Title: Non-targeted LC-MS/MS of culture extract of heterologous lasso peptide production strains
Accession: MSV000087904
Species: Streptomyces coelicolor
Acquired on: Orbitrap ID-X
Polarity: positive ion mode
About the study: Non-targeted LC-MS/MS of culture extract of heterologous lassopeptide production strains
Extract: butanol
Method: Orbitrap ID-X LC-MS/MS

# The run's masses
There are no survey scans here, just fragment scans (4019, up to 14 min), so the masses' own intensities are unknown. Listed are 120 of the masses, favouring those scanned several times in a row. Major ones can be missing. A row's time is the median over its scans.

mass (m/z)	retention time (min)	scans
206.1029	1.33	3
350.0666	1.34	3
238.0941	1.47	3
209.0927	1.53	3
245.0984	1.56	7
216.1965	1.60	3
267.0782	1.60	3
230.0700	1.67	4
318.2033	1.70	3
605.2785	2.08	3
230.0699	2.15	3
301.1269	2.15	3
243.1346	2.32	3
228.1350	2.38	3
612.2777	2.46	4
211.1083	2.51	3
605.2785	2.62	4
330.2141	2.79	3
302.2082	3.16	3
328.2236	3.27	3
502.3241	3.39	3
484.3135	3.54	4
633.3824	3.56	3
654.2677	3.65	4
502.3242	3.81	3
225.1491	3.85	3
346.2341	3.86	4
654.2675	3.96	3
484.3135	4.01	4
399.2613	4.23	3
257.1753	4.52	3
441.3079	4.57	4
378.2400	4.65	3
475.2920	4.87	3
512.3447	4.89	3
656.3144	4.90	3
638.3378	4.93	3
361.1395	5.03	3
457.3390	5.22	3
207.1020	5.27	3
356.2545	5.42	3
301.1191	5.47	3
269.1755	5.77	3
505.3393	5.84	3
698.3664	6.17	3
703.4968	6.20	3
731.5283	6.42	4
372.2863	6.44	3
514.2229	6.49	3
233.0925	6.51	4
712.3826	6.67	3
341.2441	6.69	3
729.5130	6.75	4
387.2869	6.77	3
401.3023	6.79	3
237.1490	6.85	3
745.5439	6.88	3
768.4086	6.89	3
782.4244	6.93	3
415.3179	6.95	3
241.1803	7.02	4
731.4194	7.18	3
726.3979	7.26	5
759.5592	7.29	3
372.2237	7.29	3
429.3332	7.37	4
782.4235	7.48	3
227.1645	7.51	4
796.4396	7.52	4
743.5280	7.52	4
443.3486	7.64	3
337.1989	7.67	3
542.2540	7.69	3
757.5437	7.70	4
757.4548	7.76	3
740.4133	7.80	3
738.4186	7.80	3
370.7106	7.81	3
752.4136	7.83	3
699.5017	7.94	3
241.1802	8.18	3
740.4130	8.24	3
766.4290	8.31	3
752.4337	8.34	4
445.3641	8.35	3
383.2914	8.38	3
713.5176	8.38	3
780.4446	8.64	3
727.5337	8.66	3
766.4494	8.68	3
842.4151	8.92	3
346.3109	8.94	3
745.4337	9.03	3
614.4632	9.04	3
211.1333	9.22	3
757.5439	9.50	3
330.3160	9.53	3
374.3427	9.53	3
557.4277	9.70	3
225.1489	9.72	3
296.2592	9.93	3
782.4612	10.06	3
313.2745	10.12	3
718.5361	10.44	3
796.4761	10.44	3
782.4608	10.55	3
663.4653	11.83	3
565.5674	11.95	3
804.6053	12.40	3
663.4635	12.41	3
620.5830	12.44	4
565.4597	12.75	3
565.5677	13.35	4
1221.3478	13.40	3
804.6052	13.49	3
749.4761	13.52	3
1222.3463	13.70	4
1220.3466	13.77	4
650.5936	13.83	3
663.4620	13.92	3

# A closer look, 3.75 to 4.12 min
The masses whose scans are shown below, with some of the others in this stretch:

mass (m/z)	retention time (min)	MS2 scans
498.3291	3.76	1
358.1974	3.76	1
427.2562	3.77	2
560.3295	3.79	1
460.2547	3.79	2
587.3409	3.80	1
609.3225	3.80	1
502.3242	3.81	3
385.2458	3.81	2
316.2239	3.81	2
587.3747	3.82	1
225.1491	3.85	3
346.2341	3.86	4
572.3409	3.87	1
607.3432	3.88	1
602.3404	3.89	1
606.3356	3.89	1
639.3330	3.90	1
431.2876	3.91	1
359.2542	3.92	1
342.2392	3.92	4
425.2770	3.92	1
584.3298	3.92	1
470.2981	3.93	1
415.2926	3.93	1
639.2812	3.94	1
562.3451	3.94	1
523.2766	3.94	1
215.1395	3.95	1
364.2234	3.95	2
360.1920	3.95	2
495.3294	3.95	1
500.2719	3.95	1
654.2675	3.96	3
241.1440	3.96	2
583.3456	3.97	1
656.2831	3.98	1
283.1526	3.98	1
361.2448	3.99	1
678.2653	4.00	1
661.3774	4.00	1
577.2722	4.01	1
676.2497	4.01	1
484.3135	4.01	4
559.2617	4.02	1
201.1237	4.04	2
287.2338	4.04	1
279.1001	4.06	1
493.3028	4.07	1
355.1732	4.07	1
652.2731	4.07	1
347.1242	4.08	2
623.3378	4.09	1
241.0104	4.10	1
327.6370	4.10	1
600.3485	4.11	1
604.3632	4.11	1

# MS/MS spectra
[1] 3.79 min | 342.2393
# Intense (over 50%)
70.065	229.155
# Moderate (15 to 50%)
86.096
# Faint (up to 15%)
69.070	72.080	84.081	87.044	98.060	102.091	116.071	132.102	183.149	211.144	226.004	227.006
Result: Putatively diprotin A (C17H31N3O4, [M+H]+): CCC(C)C(NC(=O)C1CCCN1C(=O)C(N)C(C)CC)C(=O)O A positional isomer or stereoisomer could give the same spectrum.

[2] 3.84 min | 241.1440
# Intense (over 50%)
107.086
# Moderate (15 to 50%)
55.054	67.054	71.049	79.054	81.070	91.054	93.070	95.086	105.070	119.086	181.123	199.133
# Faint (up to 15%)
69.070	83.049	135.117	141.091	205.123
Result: C13H21O4+; most likely C13H20O4 as [M+H]+. No structure assigned.

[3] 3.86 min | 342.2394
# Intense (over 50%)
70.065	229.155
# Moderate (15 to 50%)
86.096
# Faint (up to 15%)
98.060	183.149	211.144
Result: Putatively diprotin A (C17H31N3O4, [M+H]+): CCC(C)C(N)C(=O)N1CCCC1C(=O)NC(C(=O)O)C(C)CC Stereochemistry is not determined.

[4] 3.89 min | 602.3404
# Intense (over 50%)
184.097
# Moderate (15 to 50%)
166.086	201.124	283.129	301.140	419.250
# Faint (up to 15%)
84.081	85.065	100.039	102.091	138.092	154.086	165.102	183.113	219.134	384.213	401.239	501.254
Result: [M+H]+ of C27H47N5O10; a weak lead is O=C1CCC(=O)N(O)CCCCCNC(=O)CCC(=O)N(O)CCCCCOC(=O)CCC(=O)N(O)CCCCCN1 or something close to it.
Ranked candidates for C27H47N5O10 [M+H]+: O=C1CCC(=O)N(O)CCCCCNC(=O)CCC(=O)N(O)CCCCCOC(=O)CCC(=O)N(O)CCCCCN1 (0.28) | not listed (0.72)

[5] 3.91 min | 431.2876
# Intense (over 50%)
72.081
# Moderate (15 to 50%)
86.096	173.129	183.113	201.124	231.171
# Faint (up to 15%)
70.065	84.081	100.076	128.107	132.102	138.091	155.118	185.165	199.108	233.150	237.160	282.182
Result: C20H39N4O6+; most likely C20H38N4O6 as [M+H]+. No structure assigned.

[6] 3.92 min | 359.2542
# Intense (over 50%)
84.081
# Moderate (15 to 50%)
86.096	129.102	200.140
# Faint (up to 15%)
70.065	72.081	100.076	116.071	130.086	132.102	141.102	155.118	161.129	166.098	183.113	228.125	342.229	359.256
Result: Tentative composition C18H35N2O5+.
Ranked candidates for C18H34N2O5 [M+H]+: NCCCCC(NC(=O)CCCCCCCCCCC(=O)O)C(=O)O (in silico) (0.11) | not listed (0.89)

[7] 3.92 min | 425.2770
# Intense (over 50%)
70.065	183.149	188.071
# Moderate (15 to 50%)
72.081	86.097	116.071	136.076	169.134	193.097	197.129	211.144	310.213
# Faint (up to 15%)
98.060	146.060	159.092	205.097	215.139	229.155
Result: C21H37N4O5+; most likely C21H36N4O5 as [M+H]+. No structure assigned.
Ranked candidates for C21H36N4O5 [M+H]+: CC(C)CC(N)C(=O)N1CCCC1C(=O)NC(C(=O)N1CCCC1C(=O)O)C(C)C (in silico) (0.11) | CCC(C)C(N)C(=O)N1CCCC1C(=O)NC(C(=O)N1CCCC1C(=O)O)C(C)C (in silico) (0.03) | not listed (0.86)

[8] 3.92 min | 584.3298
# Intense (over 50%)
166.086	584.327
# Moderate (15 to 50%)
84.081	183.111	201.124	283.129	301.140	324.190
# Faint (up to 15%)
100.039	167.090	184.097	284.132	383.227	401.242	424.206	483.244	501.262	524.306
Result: Comes out with scan 4, and together they fit one molecule, C27H47N5O10, as [M+H]+ there and [M+H-H2O]+ here. The ion is then C27H46N5O9+.

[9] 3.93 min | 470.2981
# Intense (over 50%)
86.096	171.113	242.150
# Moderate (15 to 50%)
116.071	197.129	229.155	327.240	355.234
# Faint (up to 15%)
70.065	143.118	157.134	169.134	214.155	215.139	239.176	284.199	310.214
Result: C22H40N5O6+; most likely C22H39N5O6 as [M+H]+. No structure assigned. This scan alone may not settle the call.

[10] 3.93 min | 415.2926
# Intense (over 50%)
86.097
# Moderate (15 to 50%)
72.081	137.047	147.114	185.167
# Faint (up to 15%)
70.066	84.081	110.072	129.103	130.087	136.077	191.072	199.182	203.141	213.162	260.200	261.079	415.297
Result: C20H39N4O5+; most likely C20H38N4O5 as [M+H]+. No structure assigned.

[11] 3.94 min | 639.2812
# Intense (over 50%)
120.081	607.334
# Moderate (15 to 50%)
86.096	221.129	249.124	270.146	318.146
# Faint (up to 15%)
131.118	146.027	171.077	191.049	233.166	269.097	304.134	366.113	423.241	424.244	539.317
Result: C28H43N6O9S+; most likely C28H42N6O9S as [M+H]+. No structure assigned.

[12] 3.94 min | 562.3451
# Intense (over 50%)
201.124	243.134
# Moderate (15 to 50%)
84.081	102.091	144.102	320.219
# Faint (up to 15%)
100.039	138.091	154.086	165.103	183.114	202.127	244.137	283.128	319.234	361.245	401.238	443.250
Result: [M+H]+ of C25H47N5O9, probably CC(=O)N(O)CCCCCNC(=O)CCC(=O)N(O)CCCCCNC(=O)CCC(=O)N(O)CCCCCO.
Ranked candidates for C25H47N5O9 [M+H]+: CC(=O)N(O)CCCCCNC(=O)CCC(=O)N(O)CCCCCNC(=O)CCC(=O)N(O)CCCCCO (0.74) | not listed (0.26)

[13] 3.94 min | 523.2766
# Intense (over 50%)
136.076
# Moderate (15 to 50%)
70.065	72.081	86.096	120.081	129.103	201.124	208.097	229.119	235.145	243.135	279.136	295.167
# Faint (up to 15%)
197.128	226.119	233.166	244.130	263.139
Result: Tentative composition C25H39N4O8+.

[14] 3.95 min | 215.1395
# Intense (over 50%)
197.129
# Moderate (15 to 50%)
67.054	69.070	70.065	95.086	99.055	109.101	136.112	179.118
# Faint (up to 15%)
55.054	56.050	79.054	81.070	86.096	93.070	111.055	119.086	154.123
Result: The ion is C10H19N2O3+.

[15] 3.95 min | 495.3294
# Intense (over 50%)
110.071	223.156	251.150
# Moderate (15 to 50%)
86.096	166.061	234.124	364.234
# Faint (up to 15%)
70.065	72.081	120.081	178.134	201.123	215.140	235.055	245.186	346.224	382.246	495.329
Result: C24H43N6O5+; most likely C24H42N6O5 as [M+H]+. No structure assigned.

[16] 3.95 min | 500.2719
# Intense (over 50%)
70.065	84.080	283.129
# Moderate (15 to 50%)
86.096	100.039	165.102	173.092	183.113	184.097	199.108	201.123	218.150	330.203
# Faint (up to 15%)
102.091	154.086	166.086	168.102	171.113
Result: Tentative composition C22H38N5O8+. This spectrum alone may not be enough to confirm it.

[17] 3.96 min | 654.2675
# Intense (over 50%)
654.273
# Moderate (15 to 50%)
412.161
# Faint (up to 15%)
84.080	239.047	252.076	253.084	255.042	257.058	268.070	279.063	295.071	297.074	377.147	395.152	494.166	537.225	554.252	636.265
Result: Small ions: 84.080 C5H10N+.

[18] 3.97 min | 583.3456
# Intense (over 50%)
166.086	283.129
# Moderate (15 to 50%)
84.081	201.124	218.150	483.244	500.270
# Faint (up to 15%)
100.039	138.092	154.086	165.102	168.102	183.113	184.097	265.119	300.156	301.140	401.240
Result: C27H47N6O8+; most likely C27H46N6O8 as [M+H]+. No structure assigned.

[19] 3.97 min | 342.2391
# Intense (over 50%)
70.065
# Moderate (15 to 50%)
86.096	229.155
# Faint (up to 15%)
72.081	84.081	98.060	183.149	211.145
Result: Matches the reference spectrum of diprotin A. Formula C17H31N3O4, ion [M+H]+, structure CCC(C)C(N)C(=O)N1CCCC1C(=O)NC(C(=O)O)C(C)CC. No standard was run, so an isomer is possible.

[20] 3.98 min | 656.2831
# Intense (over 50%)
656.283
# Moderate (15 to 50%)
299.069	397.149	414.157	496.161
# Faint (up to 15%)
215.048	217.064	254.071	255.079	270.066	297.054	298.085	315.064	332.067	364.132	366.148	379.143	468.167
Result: Ranked ion formulas (unconfirmed): C33H42N3O11+ 0.12.

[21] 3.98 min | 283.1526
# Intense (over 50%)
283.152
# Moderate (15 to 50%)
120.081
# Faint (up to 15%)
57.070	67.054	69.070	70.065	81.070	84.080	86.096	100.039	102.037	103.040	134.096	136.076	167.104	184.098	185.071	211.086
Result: Small ions: 120.081 C8H10N+, 84.080 C5H10N+, 70.065 C4H8N+, 69.070 C5H9+, 57.070 C4H9+.

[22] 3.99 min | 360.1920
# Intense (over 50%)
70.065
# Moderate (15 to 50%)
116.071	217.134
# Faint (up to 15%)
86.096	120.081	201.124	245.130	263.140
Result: The ion is C19H26N3O4+. Possibly formed in the source.

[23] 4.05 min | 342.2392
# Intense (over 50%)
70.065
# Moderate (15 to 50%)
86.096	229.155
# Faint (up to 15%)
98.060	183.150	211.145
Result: [M+H]+, C17H31N3O4, CCC(C)C(N)C(=O)N1CCCC1C(=O)NC(C(=O)O)C(C)CC, diprotin A [level 2] A positional isomer or stereoisomer could give the same spectrum.

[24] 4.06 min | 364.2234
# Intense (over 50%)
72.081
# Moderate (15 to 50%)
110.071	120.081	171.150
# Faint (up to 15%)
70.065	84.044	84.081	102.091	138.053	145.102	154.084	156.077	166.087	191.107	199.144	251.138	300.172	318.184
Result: C19H30N3O4+; most likely C19H29N3O4 as [M+H]+. No structure assigned.
Ranked candidates for C19H29N3O4 [M+H]+: Val-Val-Phe, CC(C)C(N)C(=O)NC(C(=O)NC(Cc1ccccc1)C(=O)O)C(C)C (0.18) | not listed (0.82)

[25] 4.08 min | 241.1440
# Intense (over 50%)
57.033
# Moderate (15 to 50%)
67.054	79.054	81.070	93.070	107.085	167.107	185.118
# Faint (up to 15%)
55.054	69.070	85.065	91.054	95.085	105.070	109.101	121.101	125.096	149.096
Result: C13H21O4+; most likely C13H20O4 as [M+H]+. No structure assigned.

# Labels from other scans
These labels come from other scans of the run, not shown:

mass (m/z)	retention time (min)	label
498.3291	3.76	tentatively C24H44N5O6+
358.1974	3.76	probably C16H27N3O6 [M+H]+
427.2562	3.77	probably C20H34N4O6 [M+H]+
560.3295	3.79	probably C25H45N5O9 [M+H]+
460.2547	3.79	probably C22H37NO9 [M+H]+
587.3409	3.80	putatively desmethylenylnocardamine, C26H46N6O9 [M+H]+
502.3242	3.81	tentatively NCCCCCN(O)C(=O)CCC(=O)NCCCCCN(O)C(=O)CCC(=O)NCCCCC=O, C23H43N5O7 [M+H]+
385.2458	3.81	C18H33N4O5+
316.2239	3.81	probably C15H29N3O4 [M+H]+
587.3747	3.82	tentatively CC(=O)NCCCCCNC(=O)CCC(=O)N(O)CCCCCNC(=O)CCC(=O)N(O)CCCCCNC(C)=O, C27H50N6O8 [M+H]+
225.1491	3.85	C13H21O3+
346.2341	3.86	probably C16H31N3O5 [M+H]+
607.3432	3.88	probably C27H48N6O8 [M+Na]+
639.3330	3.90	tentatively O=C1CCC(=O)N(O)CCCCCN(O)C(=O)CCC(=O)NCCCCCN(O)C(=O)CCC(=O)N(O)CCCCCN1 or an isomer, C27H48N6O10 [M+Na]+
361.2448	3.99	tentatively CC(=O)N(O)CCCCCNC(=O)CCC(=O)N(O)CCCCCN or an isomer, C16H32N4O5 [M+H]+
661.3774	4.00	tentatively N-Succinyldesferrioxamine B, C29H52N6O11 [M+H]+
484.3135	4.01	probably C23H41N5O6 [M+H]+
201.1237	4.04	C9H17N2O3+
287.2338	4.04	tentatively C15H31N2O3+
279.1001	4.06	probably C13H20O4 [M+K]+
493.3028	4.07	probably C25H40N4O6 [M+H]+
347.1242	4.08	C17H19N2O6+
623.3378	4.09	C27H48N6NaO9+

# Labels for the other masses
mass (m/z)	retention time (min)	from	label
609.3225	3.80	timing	probably [M+Na]+ of the molecule that gives 587.3409 (putatively desmethylenylnocardamine)
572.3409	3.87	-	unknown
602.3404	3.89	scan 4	tentatively O=C1CCC(=O)N(O)CCCCCNC(=O)CCC(=O)N(O)CCCCCOC(=O)CCC(=O)N(O)CCCCCN1 or an isomer, C27H47N5O10 [M+H]+
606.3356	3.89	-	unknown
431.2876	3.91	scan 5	probably C20H38N4O6 [M+H]+
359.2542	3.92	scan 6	tentatively C18H35N2O5+
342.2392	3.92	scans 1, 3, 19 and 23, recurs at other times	putatively diprotin A or an isomer, C17H31N3O4 [M+H]+ (perhaps background, or a peak's tail)
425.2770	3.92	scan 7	probably C21H36N4O5 [M+H]+
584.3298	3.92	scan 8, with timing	probably [M+H-H2O]+ of the molecule that gives 602.3404 (C27H47N5O10)
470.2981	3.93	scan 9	probably C22H39N5O6 [M+H]+
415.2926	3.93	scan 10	probably C20H38N4O5 [M+H]+
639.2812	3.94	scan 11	probably C28H42N6O9S [M+H]+
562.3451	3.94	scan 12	likely CC(=O)N(O)CCCCCNC(=O)CCC(=O)N(O)CCCCCNC(=O)CCC(=O)N(O)CCCCCO, C25H47N5O9 [M+H]+
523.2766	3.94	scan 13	tentatively C25H39N4O8+
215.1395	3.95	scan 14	C10H19N2O3+
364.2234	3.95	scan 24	probably C19H29N3O4 [M+H]+
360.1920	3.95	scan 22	C19H26N3O4+
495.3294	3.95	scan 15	probably C24H42N6O5 [M+H]+
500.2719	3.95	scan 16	tentatively C22H38N5O8+
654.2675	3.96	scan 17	unknown
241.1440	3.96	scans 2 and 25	probably C13H20O4 [M+H]+
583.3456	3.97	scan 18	probably C27H46N6O8 [M+H]+
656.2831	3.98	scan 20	unknown
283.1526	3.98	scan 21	unknown
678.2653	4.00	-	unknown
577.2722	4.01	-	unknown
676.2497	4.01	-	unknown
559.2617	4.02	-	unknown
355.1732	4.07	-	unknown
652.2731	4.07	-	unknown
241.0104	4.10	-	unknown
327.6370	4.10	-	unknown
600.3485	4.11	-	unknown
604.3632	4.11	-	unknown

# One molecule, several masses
- At 3.80 min, 2 masses probably come from one molecule, putatively desmethylenylnocardamine (C26H46N6O9): 587.3409 [M+H]+ and 609.3225 [M+Na]+.
- At 3.89 min, 2 masses probably come from one molecule, tentatively O=C1CCC(=O)N(O)CCCCCNC(=O)CCC(=O)N(O)CCCCCOC(=O)CCC(=O)N(O)CCCCCN1 or an isomer (C27H47N5O10): 602.3404 [M+H]+ and 584.3298 [M+H-H2O]+.